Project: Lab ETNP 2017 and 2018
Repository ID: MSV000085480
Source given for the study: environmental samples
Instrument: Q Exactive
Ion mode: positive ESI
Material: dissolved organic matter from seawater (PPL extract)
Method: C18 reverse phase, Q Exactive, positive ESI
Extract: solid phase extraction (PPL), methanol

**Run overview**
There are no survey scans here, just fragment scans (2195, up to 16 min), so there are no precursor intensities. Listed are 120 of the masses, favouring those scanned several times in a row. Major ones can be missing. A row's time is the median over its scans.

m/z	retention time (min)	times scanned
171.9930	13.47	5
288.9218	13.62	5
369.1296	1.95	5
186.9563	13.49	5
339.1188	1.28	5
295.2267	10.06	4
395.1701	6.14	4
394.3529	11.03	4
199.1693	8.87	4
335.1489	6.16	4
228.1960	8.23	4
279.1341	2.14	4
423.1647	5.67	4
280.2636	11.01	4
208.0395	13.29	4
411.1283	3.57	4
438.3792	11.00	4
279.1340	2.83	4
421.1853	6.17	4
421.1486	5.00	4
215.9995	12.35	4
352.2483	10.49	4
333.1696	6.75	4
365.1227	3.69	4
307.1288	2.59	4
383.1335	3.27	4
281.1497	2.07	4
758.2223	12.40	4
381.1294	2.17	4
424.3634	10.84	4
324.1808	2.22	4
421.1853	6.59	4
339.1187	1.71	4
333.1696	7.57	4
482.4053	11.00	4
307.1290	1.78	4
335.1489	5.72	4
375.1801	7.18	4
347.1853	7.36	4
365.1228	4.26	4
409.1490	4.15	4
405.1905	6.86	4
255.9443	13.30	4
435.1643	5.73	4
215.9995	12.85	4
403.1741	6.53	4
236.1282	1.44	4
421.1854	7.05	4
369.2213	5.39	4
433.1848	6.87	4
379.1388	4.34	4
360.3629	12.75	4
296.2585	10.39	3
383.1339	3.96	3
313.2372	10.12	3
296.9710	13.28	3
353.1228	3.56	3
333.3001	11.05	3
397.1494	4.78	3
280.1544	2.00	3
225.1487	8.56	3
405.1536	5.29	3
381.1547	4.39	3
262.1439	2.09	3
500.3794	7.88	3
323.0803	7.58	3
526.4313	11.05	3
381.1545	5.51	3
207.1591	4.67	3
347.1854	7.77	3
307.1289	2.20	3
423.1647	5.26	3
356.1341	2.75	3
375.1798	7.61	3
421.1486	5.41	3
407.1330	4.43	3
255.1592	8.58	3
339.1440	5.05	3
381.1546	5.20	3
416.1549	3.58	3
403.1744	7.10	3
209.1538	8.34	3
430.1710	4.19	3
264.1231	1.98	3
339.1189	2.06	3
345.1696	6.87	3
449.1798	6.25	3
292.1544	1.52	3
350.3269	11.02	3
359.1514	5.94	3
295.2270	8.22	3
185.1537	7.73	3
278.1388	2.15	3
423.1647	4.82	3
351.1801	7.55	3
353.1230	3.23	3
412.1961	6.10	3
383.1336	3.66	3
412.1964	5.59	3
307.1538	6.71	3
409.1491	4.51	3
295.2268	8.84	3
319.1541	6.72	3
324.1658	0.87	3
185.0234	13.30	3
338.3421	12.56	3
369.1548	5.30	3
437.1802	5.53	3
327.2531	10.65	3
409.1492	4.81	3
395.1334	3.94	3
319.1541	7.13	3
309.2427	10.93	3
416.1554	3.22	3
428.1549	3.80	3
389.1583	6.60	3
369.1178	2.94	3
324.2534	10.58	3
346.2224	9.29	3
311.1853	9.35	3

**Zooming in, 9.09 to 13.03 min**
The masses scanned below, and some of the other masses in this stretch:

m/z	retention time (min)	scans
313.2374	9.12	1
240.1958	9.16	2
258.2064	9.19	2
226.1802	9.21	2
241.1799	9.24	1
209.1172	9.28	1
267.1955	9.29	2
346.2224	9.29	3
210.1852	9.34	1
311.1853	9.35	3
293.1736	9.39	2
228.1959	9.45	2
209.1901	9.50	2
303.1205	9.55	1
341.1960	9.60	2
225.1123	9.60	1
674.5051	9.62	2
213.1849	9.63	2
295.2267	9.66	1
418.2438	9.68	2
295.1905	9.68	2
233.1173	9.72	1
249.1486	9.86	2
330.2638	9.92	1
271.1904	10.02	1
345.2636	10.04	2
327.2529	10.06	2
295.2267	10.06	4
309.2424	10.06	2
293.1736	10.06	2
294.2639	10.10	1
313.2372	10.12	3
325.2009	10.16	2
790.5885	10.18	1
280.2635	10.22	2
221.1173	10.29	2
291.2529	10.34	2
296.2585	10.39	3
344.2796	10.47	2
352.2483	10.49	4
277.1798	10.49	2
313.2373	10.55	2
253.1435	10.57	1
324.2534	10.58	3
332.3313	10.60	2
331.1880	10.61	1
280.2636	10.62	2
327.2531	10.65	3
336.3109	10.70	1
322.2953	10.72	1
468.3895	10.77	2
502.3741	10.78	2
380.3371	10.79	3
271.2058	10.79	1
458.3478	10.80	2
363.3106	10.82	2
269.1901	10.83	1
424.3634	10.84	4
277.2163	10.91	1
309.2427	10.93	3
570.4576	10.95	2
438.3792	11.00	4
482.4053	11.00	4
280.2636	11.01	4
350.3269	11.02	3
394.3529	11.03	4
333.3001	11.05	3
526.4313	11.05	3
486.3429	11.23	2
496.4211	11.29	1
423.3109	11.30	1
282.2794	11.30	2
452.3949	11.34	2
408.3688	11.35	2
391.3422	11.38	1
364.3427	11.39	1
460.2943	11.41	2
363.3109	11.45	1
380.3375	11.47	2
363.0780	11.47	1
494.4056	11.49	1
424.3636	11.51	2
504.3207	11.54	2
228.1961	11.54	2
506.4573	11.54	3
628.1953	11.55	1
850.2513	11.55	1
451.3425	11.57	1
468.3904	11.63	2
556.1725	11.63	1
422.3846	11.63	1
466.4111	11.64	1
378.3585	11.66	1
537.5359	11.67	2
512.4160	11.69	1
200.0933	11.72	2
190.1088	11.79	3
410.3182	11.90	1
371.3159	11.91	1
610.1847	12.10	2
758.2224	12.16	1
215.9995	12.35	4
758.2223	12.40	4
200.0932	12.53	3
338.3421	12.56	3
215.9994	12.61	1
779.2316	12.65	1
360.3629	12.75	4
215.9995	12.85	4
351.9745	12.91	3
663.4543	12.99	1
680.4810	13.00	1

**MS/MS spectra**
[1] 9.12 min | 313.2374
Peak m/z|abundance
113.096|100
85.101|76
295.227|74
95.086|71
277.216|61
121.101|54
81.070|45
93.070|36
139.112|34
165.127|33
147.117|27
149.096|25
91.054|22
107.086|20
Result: Ion formula C18H33O4+; adduct and structure open.
Peak formulas, by exact mass: 81.070 = C6H9+; 85.101 = C6H13+; 91.054 = C7H7+; 93.070 = C7H9+; 95.086 = C7H11+; 107.086 = C8H11+; 113.096 = C7H13O+; 121.101 = C9H13+; 139.112 = C9H15O+; 147.117 = C11H15+; 149.096 = C10H13O+; 165.127 = C11H17O+; 277.216 = C18H29O2+ (loss of 2 H2O); 295.227 = C18H31O3+ (loss of H2O)

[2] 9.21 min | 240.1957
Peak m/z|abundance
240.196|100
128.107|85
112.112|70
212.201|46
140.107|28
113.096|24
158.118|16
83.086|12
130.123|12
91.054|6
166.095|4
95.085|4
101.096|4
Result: Ion formula C14H26NO2+; adduct and structure open.
Peak formulas, by exact mass: 83.086 = C6H11+; 91.054 = C7H7+; 95.085 = C7H11+; 101.096 = C6H13O+; 112.112 = C7H14N+; 113.096 = C7H13O+; 128.107 = C7H14NO+; 130.123 = C7H16NO+; 140.107 = C8H14NO+; 158.118 = C8H16NO2+ (loss of C6H10); 212.201 = C13H26NO+ (loss of CO); 240.196 = precursor

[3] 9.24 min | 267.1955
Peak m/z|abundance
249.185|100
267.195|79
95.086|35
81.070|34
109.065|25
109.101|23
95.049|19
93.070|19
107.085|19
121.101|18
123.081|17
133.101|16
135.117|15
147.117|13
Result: Ion formula C16H27O3+; adduct and structure open.
Peak formulas, by exact mass: 81.070 = C6H9+; 93.070 = C7H9+; 95.049 = C6H7O+; 95.086 = C7H11+; 107.085 = C8H11+; 109.065 = C7H9O+; 109.101 = C8H13+; 121.101 = C9H13+; 123.081 = C8H11O+; 133.101 = C10H13+; 135.117 = C10H15+; 147.117 = C11H15+; 249.185 = C16H25O2+ (loss of H2O); 267.195 = precursor

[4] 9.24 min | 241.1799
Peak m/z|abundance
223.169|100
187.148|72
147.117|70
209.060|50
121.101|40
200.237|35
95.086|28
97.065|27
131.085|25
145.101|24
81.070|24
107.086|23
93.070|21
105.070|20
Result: Tentatively the lipid FA 14:2;O (C14H24O3, [M+H]+).
Peak formulas, by exact mass: 81.070 = C6H9+; 93.070 = C7H9+; 95.086 = C7H11+; 97.065 = C6H9O+; 105.070 = C8H9+; 107.086 = C8H11+; 121.101 = C9H13+; 131.085 = C10H11+; 145.101 = C11H13+; 147.117 = C11H15+; 187.148 = C14H19+ (loss of 3 H2O); 223.169 = C14H23O2+ (loss of H2O)

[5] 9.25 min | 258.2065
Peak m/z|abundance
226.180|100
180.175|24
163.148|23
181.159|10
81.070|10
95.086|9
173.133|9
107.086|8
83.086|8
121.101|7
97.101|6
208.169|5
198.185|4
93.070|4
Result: Appears at about the same time as scan 4, and together they fit one molecule, C14H24O3, as [M+H]+ there and [M+NH4]+ here. That would make the ion C14H28NO3+.
Peak formulas, by exact mass: 81.070 = C6H9+; 83.086 = C6H11+; 93.070 = C7H9+; 95.086 = C7H11+; 97.101 = C7H13+; 107.086 = C8H11+; 121.101 = C9H13+; 163.148 = C12H19+; 173.133 = C13H17+; 180.175 = C12H22N+ (loss of C2H6O3); 181.159 = C12H21O+ (loss of C2H7NO2); 198.185 = C12H24NO+ (loss of C2H4O2); 208.169 = C13H22NO+; 226.180 = C13H24NO2+ (loss of CH4O)

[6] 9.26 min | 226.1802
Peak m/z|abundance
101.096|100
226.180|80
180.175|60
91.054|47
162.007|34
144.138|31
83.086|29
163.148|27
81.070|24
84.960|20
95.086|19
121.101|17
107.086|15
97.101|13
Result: Ion formula C13H24NO2+; adduct and structure open.
Peak formulas, by exact mass: 81.070 = C6H9+; 83.086 = C6H11+; 91.054 = C7H7+; 95.086 = C7H11+; 97.101 = C7H13+; 101.096 = C6H13O+; 107.086 = C8H11+; 121.101 = C9H13+; 144.138 = C8H18NO+ (loss of C5H6O); 163.148 = C12H19+ (loss of CH5NO2); 180.175 = C12H22N+ (loss of CH2O2); 226.180 = precursor

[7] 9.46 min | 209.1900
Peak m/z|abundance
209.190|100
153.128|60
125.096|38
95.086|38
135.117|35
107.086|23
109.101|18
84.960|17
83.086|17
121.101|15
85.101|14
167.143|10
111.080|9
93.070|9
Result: Ion formula C14H25O+; adduct and structure open.
Peak formulas, by exact mass: 83.086 = C6H11+; 85.101 = C6H13+; 93.070 = C7H9+; 95.086 = C7H11+; 107.086 = C8H11+; 109.101 = C8H13+; 111.080 = C7H11O+ (loss of C7H14); 121.101 = C9H13+ (loss of C5H12O); 125.096 = C8H13O+ (loss of C6H12); 135.117 = C10H15+ (loss of C4H10O); 153.128 = C10H17O+ (loss of C4H8); 167.143 = C11H19O+ (loss of C3H6); 209.190 = precursor

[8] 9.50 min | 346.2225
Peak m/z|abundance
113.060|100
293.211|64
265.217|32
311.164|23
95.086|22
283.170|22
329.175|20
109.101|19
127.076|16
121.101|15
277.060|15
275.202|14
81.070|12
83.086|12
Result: Ion formula C17H32NO6+; adduct and structure open. Another ion of the same compound would help confirm this.
Peak formulas, by exact mass: 81.070 = C6H9+; 83.086 = C6H11+; 95.086 = C7H11+; 109.101 = C8H13+; 113.060 = C6H9O2+; 121.101 = C9H13+; 127.076 = C7H11O2+

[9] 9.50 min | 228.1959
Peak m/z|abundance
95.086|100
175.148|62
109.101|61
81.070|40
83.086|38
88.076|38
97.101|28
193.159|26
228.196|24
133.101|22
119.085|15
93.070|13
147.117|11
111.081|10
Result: Ion formula C13H26NO2+; adduct and structure open. Class: Fatty Acyls.
Peak formulas, by exact mass: 81.070 = C6H9+; 83.086 = C6H11+; 88.076 = C4H10NO+; 93.070 = C7H9+; 95.086 = C7H11+; 97.101 = C7H13+; 109.101 = C8H13+; 111.081 = C7H11O+; 119.085 = C9H11+; 133.101 = C10H13+; 147.117 = C11H15+; 175.148 = C13H19+ (loss of 2 H2O + NH3); 193.159 = C13H21O+ (loss of H2O + NH3); 228.196 = precursor

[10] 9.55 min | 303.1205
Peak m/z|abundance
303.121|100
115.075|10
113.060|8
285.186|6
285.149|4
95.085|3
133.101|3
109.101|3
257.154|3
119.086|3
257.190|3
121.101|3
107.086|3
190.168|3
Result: Likely formula C15H20O5 ([M+Na]+, ion C15H20NaO5+).
Peak formulas, by exact mass: 95.085 = C7H11+; 107.086 = C8H11+; 109.101 = C8H13+; 113.060 = C6H9O2+; 115.075 = C6H11O2+; 119.086 = C9H11+; 121.101 = C9H13+; 133.101 = C10H13+; 303.121 = precursor

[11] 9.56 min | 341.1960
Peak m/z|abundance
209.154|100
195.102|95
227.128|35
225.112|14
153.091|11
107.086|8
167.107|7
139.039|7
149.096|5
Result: Ion formula C18H29O6+; adduct and structure open.
Peak formulas, by exact mass: 107.086 = C8H11+; 139.039 = C7H7O3+; 149.096 = C10H13O+; 153.091 = C9H13O2+; 167.107 = C10H15O2+; 195.102 = C11H15O3+; 209.154 = C13H21O2+; 225.112 = C12H17O4+; 227.128 = C12H19O4+

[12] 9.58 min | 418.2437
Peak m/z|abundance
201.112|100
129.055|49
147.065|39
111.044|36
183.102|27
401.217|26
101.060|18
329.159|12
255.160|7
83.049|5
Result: C20H32O8, [M+NH4]+: (AA-BD)2 cylic or an isomer (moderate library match). O1CCCCOC(=O)CCCCC(=O)OCCCCOC(=O)CCCCC1=O.
Peak formulas, by exact mass: 83.049 = C5H7O+; 101.060 = C5H9O2+; 111.044 = C6H7O2+; 129.055 = C6H9O3+; 147.065 = C6H11O4+; 183.102 = C10H15O3+; 201.112 = C10H17O4+; 255.160 = C14H23O4+; 401.217 = C20H33O8+ (loss of NH3)

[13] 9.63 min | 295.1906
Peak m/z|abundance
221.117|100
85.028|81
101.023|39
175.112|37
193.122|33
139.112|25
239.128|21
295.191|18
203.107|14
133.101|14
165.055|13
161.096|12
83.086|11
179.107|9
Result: Likely formula C17H26O4 ([M+H]+, ion C17H27O4+).
Peak formulas, by exact mass: 83.086 = C6H11+; 85.028 = C4H5O2+; 101.023 = C4H5O3+; 133.101 = C10H13+; 139.112 = C9H15O+; 161.096 = C11H13O+; 165.055 = C9H9O3+; 175.112 = C12H15O+; 179.107 = C11H15O2+; 193.122 = C12H17O2+; 221.117 = C13H17O3+ (loss of C4H10O); 239.128 = C13H19O4+ (loss of C4H8); 295.191 = precursor

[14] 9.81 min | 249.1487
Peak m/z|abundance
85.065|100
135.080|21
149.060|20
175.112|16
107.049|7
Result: Ion formula C15H21O3+; adduct and structure open.
Peak formulas, by exact mass: 85.065 = C5H9O+; 107.049 = C7H7O+; 135.080 = C9H11O+; 149.060 = C9H9O2+; 175.112 = C12H15O+ (loss of C3H6O2)

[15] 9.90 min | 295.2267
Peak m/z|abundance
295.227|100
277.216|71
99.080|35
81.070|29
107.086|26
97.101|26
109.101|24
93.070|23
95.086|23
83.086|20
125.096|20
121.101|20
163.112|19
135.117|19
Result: Ion formula C18H31O3+; adduct and structure open.
Peak formulas, by exact mass: 81.070 = C6H9+; 83.086 = C6H11+; 93.070 = C7H9+; 95.086 = C7H11+; 97.101 = C7H13+; 99.080 = C6H11O+; 107.086 = C8H11+; 109.101 = C8H13+; 121.101 = C9H13+; 125.096 = C8H13O+; 135.117 = C10H15+; 163.112 = C11H15O+; 277.216 = C18H29O2+ (loss of H2O); 295.227 = precursor

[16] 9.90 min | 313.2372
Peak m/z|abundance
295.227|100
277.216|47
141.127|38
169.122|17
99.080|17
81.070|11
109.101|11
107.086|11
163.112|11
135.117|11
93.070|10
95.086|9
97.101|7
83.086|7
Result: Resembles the [M+H]+ spectrum of FA 18:2;O (m/z 297.2424); the precursor differs by +O. Formula C18H32O4, [M+H]+. Suggests an extra oxygen (hydroxylated or oxidized form). Treat the relationship as a lead only.
Peak formulas, by exact mass: 81.070 = C6H9+; 83.086 = C6H11+; 93.070 = C7H9+; 95.086 = C7H11+; 97.101 = C7H13+; 99.080 = C6H11O+; 107.086 = C8H11+; 109.101 = C8H13+; 135.117 = C10H15+; 163.112 = C11H15O+; 169.122 = C10H17O2+; 277.216 = C18H29O2+ (loss of 2 H2O); 295.227 = C18H31O3+ (loss of H2O)

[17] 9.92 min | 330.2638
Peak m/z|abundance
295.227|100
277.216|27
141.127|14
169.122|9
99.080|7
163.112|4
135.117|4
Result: Ion formula C18H36NO4+; adduct and structure open.
Peak formulas, by exact mass: 99.080 = C6H11O+; 135.117 = C10H15+; 141.127 = C9H17O+; 163.112 = C11H15O+; 169.122 = C10H17O2+; 277.216 = C18H29O2+ (loss of 2 H2O + NH3); 295.227 = C18H31O3+ (loss of H2O + NH3)

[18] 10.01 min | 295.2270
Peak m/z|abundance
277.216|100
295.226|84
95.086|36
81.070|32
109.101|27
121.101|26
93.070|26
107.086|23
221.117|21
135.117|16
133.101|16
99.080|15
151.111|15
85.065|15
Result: Elutes with scan 16, and the two masses fit one molecule, C18H32O4, as [M+H]+ there and [M+H-H2O]+ here. The ion is then C18H31O3+.
Peak formulas, by exact mass: 81.070 = C6H9+; 85.065 = C5H9O+; 93.070 = C7H9+; 95.086 = C7H11+; 99.080 = C6H11O+; 107.086 = C8H11+; 109.101 = C8H13+; 121.101 = C9H13+; 133.101 = C10H13+; 135.117 = C10H15+; 151.111 = C10H15O+; 277.216 = C18H29O2+ (loss of H2O); 295.226 = precursor

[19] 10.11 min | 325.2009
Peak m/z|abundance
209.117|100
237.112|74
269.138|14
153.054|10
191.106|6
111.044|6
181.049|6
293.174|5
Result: Tentative composition C18H29O5+.
Peak formulas, by exact mass: 111.044 = C6H7O2+; 153.054 = C8H9O3+; 181.049 = C9H9O4+; 191.106 = C12H15O2+; 209.117 = C12H17O3+; 237.112 = C13H17O4+ (loss of C5H12O); 269.138 = C14H21O5+ (loss of C4H8); 293.174 = C17H25O4+ (loss of CH4O)

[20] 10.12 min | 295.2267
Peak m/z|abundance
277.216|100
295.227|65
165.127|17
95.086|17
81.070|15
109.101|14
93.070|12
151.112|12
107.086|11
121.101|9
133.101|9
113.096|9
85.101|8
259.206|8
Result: This mass peaks at the same time as that of scan 16, and the two masses fit one molecule, C18H32O4, as [M+H]+ there and [M+H-H2O]+ here. So this ion is probably C18H31O3+.
Peak formulas, by exact mass: 81.070 = C6H9+; 85.101 = C6H13+; 93.070 = C7H9+; 95.086 = C7H11+; 107.086 = C8H11+; 109.101 = C8H13+; 113.096 = C7H13O+; 121.101 = C9H13+; 133.101 = C10H13+; 151.112 = C10H15O+; 165.127 = C11H17O+; 259.206 = C18H27O+ (loss of 2 H2O); 277.216 = C18H29O2+ (loss of H2O); 295.227 = precursor

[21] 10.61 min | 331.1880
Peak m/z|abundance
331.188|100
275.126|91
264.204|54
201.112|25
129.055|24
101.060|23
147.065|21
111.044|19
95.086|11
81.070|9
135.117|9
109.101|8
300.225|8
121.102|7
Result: Ion formula C18H28NaO4+; adduct and structure open. Another ion of the same compound would help confirm this.
Peak formulas, by exact mass: 81.070 = C6H9+; 95.086 = C7H11+; 101.060 = C5H9O2+; 109.101 = C8H13+; 111.044 = C6H7O2+; 121.102 = C9H13+; 129.055 = C6H9O3+; 135.117 = C10H15+; 147.065 = C6H11O4+; 201.112 = C10H17O4+; 275.126 = C14H20NaO4+ (loss of C4H8); 331.188 = precursor

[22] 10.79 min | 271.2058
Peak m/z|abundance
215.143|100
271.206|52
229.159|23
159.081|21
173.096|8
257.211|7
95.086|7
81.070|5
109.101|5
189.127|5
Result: Ion formula C19H27O+; adduct and structure open.
Peak formulas, by exact mass: 81.070 = C6H9+; 95.086 = C7H11+; 109.101 = C8H13+; 159.081 = C11H11O+; 173.096 = C12H13O+ (loss of C7H14); 189.127 = C13H17O+ (loss of C6H10); 215.143 = C15H19O+ (loss of C4H8); 229.159 = C16H21O+ (loss of C3H6); 271.206 = precursor

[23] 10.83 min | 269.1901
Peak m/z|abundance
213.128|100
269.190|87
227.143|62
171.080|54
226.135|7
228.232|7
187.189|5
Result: Ion formula C19H25O+; adduct and structure open.
Peak formulas, by exact mass: 171.080 = C12H11O+ (loss of C7H14); 213.128 = C15H17O+ (loss of C4H8); 227.143 = C16H19O+ (loss of C3H6); 269.190 = precursor

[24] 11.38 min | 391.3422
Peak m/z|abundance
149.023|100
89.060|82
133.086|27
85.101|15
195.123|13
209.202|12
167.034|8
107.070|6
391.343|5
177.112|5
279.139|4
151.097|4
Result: Ion formula C22H47O5+; adduct and structure open. Class: Organooxygen compounds.
Peak formulas, by exact mass: 85.101 = C6H13+; 107.070 = C4H11O3+; 151.097 = C6H15O4+; 195.123 = C8H19O5+; 391.343 = precursor

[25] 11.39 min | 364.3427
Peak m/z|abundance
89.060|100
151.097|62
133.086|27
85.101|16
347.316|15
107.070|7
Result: Tentatively 2-[2-(2-tetradecoxyethoxy)ethoxy]ethanol, CCCCCCCCCCCCCCOCCOCCOCCO or a related isomer (C20H42O4, [M+NH4]+). Class: Organooxygen compounds.
Peak formulas, by exact mass: 85.101 = C6H13+; 107.070 = C4H11O3+; 151.097 = C6H15O4+; 347.316 = C20H43O4+ (loss of NH3)

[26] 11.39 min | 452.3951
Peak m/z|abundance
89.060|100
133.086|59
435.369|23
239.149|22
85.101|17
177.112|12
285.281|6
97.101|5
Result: Tentatively CCCCCCCCCCCCCCOCCOCCOCCOCCOCCO or a related isomer (C24H50O6, [M+NH4]+).
Peak formulas, by exact mass: 85.101 = C6H13+; 97.101 = C7H13+; 239.149 = C10H23O6+; 435.369 = C24H51O6+ (loss of NH3)

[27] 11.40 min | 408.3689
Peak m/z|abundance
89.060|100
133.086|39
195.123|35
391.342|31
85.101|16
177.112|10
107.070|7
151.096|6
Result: Tentatively 2-[2-[2-(2-tetradecoxyethoxy)ethoxy]ethoxy]ethanol, CCCCCCCCCCCCCCOCCOCCOCCOCCO or a related isomer (C22H46O5, [M+NH4]+).
Peak formulas, by exact mass: 85.101 = C6H13+; 107.070 = C4H11O3+; 151.096 = C6H15O4+; 195.123 = C8H19O5+; 391.342 = C22H47O5+ (loss of NH3)

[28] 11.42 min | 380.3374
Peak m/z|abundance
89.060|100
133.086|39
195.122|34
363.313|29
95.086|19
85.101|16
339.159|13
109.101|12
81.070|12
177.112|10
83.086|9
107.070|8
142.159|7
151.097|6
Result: Likely 3,6,9,12-Tetraoxatetracosan-1-ol, CCCCCCCCCCCCOCCOCCOCCOCCO or a close isomer (C20H42O5, [M+NH4]+).
Peak formulas, by exact mass: 81.070 = C6H9+; 83.086 = C6H11+; 85.101 = C6H13+; 95.086 = C7H11+; 107.070 = C4H11O3+; 109.101 = C8H13+; 151.097 = C6H15O4+; 195.122 = C8H19O5+

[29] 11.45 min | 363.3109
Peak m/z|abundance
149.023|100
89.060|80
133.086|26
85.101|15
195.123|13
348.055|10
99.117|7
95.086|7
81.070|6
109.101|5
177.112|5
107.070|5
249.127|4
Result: Elutes with scan 28, and the two masses fit one molecule, C20H42O5, as [M+NH4]+ there and [M+H]+ here. That would make the ion C20H43O5+.
Chance of each structure for C20H42O5 [M+H]+: 3,6,9,12-Tetraoxatetracosan-1-ol, CCCCCCCCCCCCOCCOCCOCCOCCO 0.21; 2-[2-[2-[2-(3-methylundecoxy)ethoxy]ethoxy]ethoxy]ethanol, CCCCCCCCC(C)CCOCCOCCOCCOCCO 0.05; none of these 0.74
Peak formulas, by exact mass: 81.070 = C6H9+; 85.101 = C6H13+; 95.086 = C7H11+; 99.117 = C7H15+; 107.070 = C4H11O3+; 109.101 = C8H13+; 195.123 = C8H19O5+

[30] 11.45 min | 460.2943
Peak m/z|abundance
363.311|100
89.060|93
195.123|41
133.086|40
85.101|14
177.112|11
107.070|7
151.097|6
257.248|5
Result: Likely CCCCCCCCCCCCOCCOCCOCCOCCOS(=O)(=O)O or a close isomer (C20H42O8S, [M+NH4]+). Class: Organic sulfuric acids and derivatives.
Peak formulas, by exact mass: 85.101 = C6H13+; 89.060 = C4H9O2+; 107.070 = C4H11O3+; 133.086 = C6H13O3+; 151.097 = C6H15O4+; 177.112 = C8H17O4+; 195.123 = C8H19O5+; 257.248 = C16H33O2+; 363.311 = C20H43O5+ (loss of H3NO3S)

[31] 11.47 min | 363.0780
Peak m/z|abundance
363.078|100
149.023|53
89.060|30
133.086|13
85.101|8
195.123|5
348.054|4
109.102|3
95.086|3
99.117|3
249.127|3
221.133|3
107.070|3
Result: Low-mass fragments fit 133.086 C6H13O3+, 109.102 C8H13+, 99.117 C7H15+, 95.086 C7H11+, 89.060 C4H9O2+, 85.101 C6H13+. Often a marker: 133.086 (polyethylene glycol unit), 89.060 (polyethylene glycol unit); isomers are possible. No confident formula. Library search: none.

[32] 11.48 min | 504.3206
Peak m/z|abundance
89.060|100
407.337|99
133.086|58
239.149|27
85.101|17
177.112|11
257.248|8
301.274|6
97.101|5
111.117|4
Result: Likely C12-alkyl-5-ethoxy-sulfate, CCCCCCCCCCCCOCCOCCOCCOCCOCCOS(=O)(=O)O or a close isomer (C22H46O9S, [M+NH4]+). Class: Organic sulfuric acids and derivatives.
Peak formulas, by exact mass: 85.101 = C6H13+; 89.060 = C4H9O2+; 97.101 = C7H13+; 111.117 = C8H15+; 133.086 = C6H13O3+; 177.112 = C8H17O4+; 239.149 = C10H23O6+; 257.248 = C16H33O2+; 301.274 = C18H37O3+; 407.337 = C22H47O6+ (loss of H3NO3S)

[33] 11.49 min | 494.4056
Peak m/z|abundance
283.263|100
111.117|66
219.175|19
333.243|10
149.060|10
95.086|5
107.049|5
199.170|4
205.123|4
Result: Ion formula C26H56NO7+; adduct and structure open. Some main peaks are unassigned, so the spectrum may be mixed.

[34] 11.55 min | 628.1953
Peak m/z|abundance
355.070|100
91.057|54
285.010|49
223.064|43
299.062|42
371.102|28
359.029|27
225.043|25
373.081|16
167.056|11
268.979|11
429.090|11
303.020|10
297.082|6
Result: Reads as siloxane background ion.

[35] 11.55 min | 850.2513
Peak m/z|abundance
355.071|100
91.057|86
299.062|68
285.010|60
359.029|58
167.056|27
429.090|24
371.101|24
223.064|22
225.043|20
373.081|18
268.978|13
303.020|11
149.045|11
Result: Reads as siloxane background ion.

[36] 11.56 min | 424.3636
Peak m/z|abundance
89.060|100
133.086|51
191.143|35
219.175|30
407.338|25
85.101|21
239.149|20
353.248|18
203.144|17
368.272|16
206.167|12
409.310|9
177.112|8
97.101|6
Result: Likely Laureth-5, CCCCCCCCCCCCOCCOCCOCCOCCOCCO or a close isomer (C22H46O6, [M+NH4]+).
Peak formulas, by exact mass: 85.101 = C6H13+; 97.101 = C7H13+; 191.143 = C13H19O+; 203.144 = C14H19O+; 206.167 = C14H22O+•; 219.175 = C15H23O+; 239.149 = C10H23O6+; 407.338 = C22H47O6+ (loss of NH3)

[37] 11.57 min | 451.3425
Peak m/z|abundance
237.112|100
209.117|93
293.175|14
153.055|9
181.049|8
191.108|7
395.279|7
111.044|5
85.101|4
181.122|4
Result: Formula only (level 4): ion C27H47O5+; adduct uncertain.
Peak formulas, by exact mass: 85.101 = C6H13+; 111.044 = C6H7O2+; 153.055 = C8H9O3+; 181.049 = C9H9O4+; 181.122 = C11H17O2+; 191.108 = C12H15O2+; 209.117 = C12H17O3+; 237.112 = C13H17O4+; 293.175 = C17H25O4+; 395.279 = C23H39O5+ (loss of C4H8)

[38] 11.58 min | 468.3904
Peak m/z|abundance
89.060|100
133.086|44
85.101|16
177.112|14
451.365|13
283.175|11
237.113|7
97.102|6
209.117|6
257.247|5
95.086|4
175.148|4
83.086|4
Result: Likely formula C24H50O7 ([M+NH4]+, ion C24H54NO7+). Class: Organooxygen compounds.
Chance of each structure for C24H50O7 [M+NH4]+: Hexaethylene glycol monododecyl ether, CCCCCCCCCCCCOCCOCCOCCOCCOCCOCCO 0.38; CCCCCCCCCCC(C)OCCOCCOCCOCCOCCOCCO (in silico) 0.05; none of these 0.57
Peak formulas, by exact mass: 83.086 = C6H11+; 85.101 = C6H13+; 95.086 = C7H11+; 97.102 = C7H13+; 175.148 = C13H19+; 209.117 = C12H17O3+; 257.247 = C16H33O2+; 283.175 = C12H27O7+

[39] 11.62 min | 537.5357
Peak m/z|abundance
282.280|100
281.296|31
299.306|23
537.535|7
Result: Likely N-[2-(hexadecanoylamino)ethyl]hexadecanamide, CCCCCCCCCCCCCCCC(=O)NCCNC(=O)CCCCCCCCCCCCCCC or a close isomer (C34H68N2O2, [M+H]+).
Peak formulas, by exact mass: 281.296 = C18H37N2+; 282.280 = C18H36NO+; 299.306 = C18H39N2O+; 537.535 = precursor

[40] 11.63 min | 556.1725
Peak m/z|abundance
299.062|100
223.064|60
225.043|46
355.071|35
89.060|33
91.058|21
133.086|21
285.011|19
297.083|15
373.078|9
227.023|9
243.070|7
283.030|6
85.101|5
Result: Reads as siloxane background ion.

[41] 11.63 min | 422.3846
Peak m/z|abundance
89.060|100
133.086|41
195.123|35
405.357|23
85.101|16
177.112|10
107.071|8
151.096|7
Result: Tentatively 2-[2-[2-(2-pentadecoxyethoxy)ethoxy]ethoxy]ethanol, CCCCCCCCCCCCCCCOCCOCCOCCOCCO or a related isomer (C23H48O5, [M+NH4]+).
Peak formulas, by exact mass: 85.101 = C6H13+; 107.071 = C4H11O3+; 151.096 = C6H15O4+; 195.123 = C8H19O5+; 405.357 = C23H49O5+ (loss of NH3)

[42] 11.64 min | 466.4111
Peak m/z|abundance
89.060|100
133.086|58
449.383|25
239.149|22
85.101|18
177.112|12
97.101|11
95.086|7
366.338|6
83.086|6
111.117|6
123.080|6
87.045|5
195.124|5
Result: Tentatively CCCCCCCCCCCCCCCOCCOCCOCCOCCOCCO or a related isomer (C25H52O6, [M+NH4]+).
Peak formulas, by exact mass: 83.086 = C6H11+; 85.101 = C6H13+; 87.045 = C4H7O2+; 95.086 = C7H11+; 97.101 = C7H13+; 111.117 = C8H15+; 123.080 = C8H11O+; 195.124 = C8H19O5+; 239.149 = C10H23O6+; 366.338 = C23H44NO2+; 449.383 = C25H53O6+ (loss of NH3)

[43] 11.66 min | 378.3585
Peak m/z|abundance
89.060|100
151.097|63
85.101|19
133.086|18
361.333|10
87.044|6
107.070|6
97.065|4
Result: Tentatively 2-[2-(2-pentadecoxyethoxy)ethoxy]ethanol, CCCCCCCCCCCCCCCOCCOCCOCCO or a related isomer (C21H44O4, [M+NH4]+).
Peak formulas, by exact mass: 85.101 = C6H13+; 87.044 = C4H7O2+; 97.065 = C6H9O+; 107.070 = C4H11O3+; 151.097 = C6H15O4+; 361.333 = C21H45O4+ (loss of NH3)

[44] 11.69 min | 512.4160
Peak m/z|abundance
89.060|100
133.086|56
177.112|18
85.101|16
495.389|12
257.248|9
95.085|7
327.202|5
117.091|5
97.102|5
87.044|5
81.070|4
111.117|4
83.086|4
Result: Tentatively Dodecylheptaglycol, CCCCCCCCCCCCOCCOCCOCCOCCOCCOCCOCCO or a related isomer (C26H54O8, [M+NH4]+).
Peak formulas, by exact mass: 81.070 = C6H9+; 83.086 = C6H11+; 85.101 = C6H13+; 87.044 = C4H7O2+; 89.060 = C4H9O2+; 95.085 = C7H11+; 97.102 = C7H13+; 111.117 = C8H15+; 117.091 = C6H13O2+; 133.086 = C6H13O3+; 177.112 = C8H17O4+; 257.248 = C16H33O2+; 327.202 = C14H31O8+; 495.389 = C26H55O8+ (loss of NH3)

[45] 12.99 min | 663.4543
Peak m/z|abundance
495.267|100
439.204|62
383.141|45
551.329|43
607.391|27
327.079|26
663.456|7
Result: Ion formula C42H64O4P+; adduct and structure open.
Peak formulas, by exact mass: 327.079 = C18H16O4P+; 383.141 = C22H24O4P+; 439.204 = C26H32O4P+; 495.267 = C30H40O4P+; 551.329 = C34H48O4P+; 607.391 = C38H56O4P+ (loss of C4H8); 663.456 = precursor

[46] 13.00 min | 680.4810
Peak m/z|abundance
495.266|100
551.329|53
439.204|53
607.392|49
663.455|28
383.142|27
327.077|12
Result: [M+NH4]+ of C42H63O4P, probably Tris(2,4-di-tert-butylphenyl)phosphate, CC(C)(C)c1ccc(OP(=O)(Oc2ccc(C(C)(C)C)cc2C(C)(C)C)Oc2ccc(C(C)(C)C)cc2C(C)(C)C)c(C(C)(C)C)c1.
Chance of each structure for C42H63O4P [M+NH4]+: Tris(2,4-di-tert-butylphenyl)phosphate, CC(C)(C)c1ccc(OP(=O)(Oc2ccc(C(C)(C)C)cc2C(C)(C)C)Oc2ccc(C(C)(C)C)cc2C(C)(C)C)c(C(C)(C)C)c1 0.84; none of these 0.16
Peak formulas, by exact mass: 327.077 = C18H16O4P+; 383.142 = C22H24O4P+; 439.204 = C26H32O4P+; 495.266 = C30H40O4P+; 551.329 = C34H48O4P+; 607.392 = C38H56O4P+ (loss of C4H11N); 663.455 = C42H64O4P+ (loss of NH3)

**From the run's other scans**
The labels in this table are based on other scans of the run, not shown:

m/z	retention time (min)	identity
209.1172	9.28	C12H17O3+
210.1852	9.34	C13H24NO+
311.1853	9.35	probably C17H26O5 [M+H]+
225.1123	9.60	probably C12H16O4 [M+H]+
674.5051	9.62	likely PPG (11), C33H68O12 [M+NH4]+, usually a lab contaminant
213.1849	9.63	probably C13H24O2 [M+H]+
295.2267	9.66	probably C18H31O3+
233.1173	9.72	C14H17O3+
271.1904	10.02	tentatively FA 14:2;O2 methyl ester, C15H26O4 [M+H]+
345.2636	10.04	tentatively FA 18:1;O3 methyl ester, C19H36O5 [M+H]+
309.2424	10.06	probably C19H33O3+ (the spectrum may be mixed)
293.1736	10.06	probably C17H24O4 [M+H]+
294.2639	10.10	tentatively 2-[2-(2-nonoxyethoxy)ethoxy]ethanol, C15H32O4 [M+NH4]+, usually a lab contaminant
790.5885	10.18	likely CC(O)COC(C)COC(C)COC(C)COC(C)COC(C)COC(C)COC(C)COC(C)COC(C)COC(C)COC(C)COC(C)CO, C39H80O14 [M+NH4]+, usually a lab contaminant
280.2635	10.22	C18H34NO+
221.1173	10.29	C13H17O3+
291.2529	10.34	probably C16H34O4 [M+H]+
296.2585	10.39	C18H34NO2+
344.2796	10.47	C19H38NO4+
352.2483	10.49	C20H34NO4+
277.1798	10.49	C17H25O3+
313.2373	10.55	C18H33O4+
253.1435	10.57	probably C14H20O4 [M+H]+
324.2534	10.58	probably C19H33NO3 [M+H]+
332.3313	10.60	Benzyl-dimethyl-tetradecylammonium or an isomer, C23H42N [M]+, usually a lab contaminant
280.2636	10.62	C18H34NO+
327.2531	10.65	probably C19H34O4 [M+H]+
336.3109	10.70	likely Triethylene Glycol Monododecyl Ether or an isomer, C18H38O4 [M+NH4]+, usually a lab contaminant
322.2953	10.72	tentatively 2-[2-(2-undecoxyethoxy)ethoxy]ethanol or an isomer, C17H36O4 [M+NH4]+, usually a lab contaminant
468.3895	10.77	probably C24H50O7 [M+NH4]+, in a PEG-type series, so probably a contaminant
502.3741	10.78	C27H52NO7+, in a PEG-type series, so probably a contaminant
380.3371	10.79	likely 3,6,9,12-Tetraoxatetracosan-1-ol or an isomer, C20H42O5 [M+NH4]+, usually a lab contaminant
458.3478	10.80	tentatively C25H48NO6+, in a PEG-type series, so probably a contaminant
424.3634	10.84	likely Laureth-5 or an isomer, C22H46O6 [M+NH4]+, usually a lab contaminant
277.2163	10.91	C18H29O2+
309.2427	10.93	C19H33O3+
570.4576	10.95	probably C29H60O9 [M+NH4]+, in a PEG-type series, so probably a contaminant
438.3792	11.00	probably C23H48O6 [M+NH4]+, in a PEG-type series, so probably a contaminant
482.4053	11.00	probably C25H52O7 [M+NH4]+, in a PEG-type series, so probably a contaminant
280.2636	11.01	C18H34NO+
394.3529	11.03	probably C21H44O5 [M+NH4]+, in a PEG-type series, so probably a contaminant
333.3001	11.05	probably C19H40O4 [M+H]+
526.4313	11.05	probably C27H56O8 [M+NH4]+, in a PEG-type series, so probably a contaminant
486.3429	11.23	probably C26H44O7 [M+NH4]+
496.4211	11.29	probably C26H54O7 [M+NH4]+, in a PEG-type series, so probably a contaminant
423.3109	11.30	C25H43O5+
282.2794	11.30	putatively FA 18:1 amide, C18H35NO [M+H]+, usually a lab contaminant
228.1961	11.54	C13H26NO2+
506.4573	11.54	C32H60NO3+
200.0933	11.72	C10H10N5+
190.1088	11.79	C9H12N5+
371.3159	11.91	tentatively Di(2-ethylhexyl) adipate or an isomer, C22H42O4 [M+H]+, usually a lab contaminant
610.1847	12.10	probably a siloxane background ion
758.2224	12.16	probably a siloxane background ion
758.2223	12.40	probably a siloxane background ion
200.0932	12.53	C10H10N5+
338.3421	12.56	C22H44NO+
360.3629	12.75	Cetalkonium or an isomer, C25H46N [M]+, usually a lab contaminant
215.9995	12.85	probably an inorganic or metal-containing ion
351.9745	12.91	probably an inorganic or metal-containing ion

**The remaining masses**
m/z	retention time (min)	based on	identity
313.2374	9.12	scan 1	C18H33O4+
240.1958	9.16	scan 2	C14H26NO2+
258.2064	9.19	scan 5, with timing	probably [M+NH4]+ of the molecule that gives 241.1799 (tentatively FA 14:2;O)
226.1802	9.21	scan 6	C13H24NO2+
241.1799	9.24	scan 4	tentatively FA 14:2;O, C14H24O3 [M+H]+
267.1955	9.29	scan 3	C16H27O3+
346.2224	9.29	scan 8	probably C17H32NO6+
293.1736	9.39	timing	probably [M+H-H2O]+ of the molecule that gives 311.1853 (C17H26O5)
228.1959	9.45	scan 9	C13H26NO2+
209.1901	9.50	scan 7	C14H25O+
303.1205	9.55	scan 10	probably C15H20O5 [M+Na]+
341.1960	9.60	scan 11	C18H29O6+
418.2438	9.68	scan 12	tentatively (AA-BD)2 cylic or an isomer, C20H32O8 [M+NH4]+, usually a lab contaminant
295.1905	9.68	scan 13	probably C17H26O4 [M+H]+
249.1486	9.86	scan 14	C15H21O3+
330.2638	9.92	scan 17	C18H36NO4+
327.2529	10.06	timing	probably [M+H-H2O]+ of the molecule that gives 345.2636 (tentatively FA 18:1;O3 methyl ester)
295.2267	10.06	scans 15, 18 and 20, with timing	probably [M+H-H2O]+ of the molecule that gives 313.2372 (C18H32O4)
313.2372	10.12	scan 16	probably C18H32O4 [M+H]+
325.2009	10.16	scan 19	tentatively C18H29O5+
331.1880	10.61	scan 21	probably C18H28NaO4+
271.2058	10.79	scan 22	C19H27O+
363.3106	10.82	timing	probably [M+H]+ of the molecule that gives 380.3371 (likely 3,6,9,12-Tetraoxatetracosan-1-ol or an isomer), usually a lab contaminant
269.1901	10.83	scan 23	C19H25O+
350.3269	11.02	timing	probably [M+NH4]+ of the molecule that gives 333.3001 (C19H40O4)
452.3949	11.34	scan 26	tentatively CCCCCCCCCCCCCCOCCOCCOCCOCCOCCO or an isomer, C24H50O6 [M+NH4]+, usually a lab contaminant
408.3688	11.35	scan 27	tentatively 2-[2-[2-(2-tetradecoxyethoxy)ethoxy]ethoxy]ethanol or an isomer, C22H46O5 [M+NH4]+, usually a lab contaminant
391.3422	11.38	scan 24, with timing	probably [M+H]+ of the molecule that gives 408.3688 (C22H46O5), usually a lab contaminant
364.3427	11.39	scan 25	tentatively 2-[2-(2-tetradecoxyethoxy)ethoxy]ethanol or an isomer, C20H42O4 [M+NH4]+, usually a lab contaminant
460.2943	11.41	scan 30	likely CCCCCCCCCCCCOCCOCCOCCOCCOS(=O)(=O)O or an isomer, C20H42O8S [M+NH4]+, usually a lab contaminant
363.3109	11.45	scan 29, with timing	probably [M+H]+ of the molecule that gives 380.3375 (likely 3,6,9,12-Tetraoxatetracosan-1-ol or an isomer), usually a lab contaminant
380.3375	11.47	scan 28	likely 3,6,9,12-Tetraoxatetracosan-1-ol or an isomer, C20H42O5 [M+NH4]+, usually a lab contaminant
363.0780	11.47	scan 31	unknown
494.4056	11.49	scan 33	probably C26H56NO7+ (the spectrum may be mixed)
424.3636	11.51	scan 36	likely Laureth-5 or an isomer, C22H46O6 [M+NH4]+, usually a lab contaminant
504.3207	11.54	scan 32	likely C12-alkyl-5-ethoxy-sulfate or an isomer, C22H46O9S [M+NH4]+, usually a lab contaminant
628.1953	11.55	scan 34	probably a siloxane background ion
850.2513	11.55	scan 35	probably a siloxane background ion
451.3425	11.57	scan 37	C27H47O5+
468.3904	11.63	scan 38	probably C24H50O7 [M+NH4]+, in a PEG-type series, so probably a contaminant
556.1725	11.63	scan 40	probably a siloxane background ion
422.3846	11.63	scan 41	tentatively 2-[2-[2-(2-pentadecoxyethoxy)ethoxy]ethoxy]ethanol or an isomer, C23H48O5 [M+NH4]+, usually a lab contaminant
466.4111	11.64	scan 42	tentatively CCCCCCCCCCCCCCCOCCOCCOCCOCCOCCO or an isomer, C25H52O6 [M+NH4]+, usually a lab contaminant
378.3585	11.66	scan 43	tentatively 2-[2-(2-pentadecoxyethoxy)ethoxy]ethanol or an isomer, C21H44O4 [M+NH4]+, usually a lab contaminant
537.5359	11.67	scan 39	likely N-[2-(hexadecanoylamino)ethyl]hexadecanamide or an isomer, C34H68N2O2 [M+H]+, usually a lab contaminant
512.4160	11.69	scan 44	tentatively Dodecylheptaglycol or an isomer, C26H54O8 [M+NH4]+, usually a lab contaminant
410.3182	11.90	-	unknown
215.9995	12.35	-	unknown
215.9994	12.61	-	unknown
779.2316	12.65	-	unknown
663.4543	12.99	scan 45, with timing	probably [M+H]+ of the molecule that gives 680.4810 (likely Tris(2,4-di-tert-butylphenyl)phosphate), usually a lab contaminant
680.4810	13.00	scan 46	likely Tris(2,4-di-tert-butylphenyl)phosphate, C42H63O4P [M+NH4]+, usually a lab contaminant

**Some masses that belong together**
- At 9.24 min, 2 masses probably come from one molecule, tentatively FA 14:2;O (C14H24O3): 241.1799 [M+H]+ and 258.2064 [M+NH4]+.
- At 9.35 min, 2 masses probably come from one molecule, C17H26O5: 311.1853 [M+H]+ and 293.1736 [M+H-H2O]+.
- At 10.04 min, 2 masses probably come from one molecule, tentatively FA 18:1;O3 methyl ester (C19H36O5): 345.2636 [M+H]+ and 327.2529 [M+H-H2O]+.
- At 10.12 min, 2 masses probably come from one molecule, C18H32O4: 313.2372 [M+H]+ and 295.2267 [M+H-H2O]+.
- At 10.79 min, 2 masses probably come from one molecule, likely 3,6,9,12-Tetraoxatetracosan-1-ol or an isomer (C20H42O5), usually a lab contaminant: 380.3371 [M+NH4]+ and 363.3106 [M+H]+.
- At 11.05 min, 2 masses probably come from one molecule, C19H40O4: 333.3001 [M+H]+ and 350.3269 [M+NH4]+.
- At 11.35 min, 2 masses probably come from one molecule, tentatively 2-[2-[2-(2-tetradecoxyethoxy)ethoxy]ethoxy]ethanol or an isomer (C22H46O5), usually a lab contaminant: 408.3688 [M+NH4]+ and 391.3422 [M+H]+.
- At 11.47 min, 2 masses probably come from one molecule, likely 3,6,9,12-Tetraoxatetracosan-1-ol or an isomer (C20H42O5), usually a lab contaminant: 380.3375 [M+NH4]+ and 363.3109 [M+H]+.
- At 13.00 min, 2 masses probably come from one molecule, likely Tris(2,4-di-tert-butylphenyl)phosphate (C42H63O4P), usually a lab contaminant: 680.4810 [M+NH4]+ and 663.4543 [M+H]+.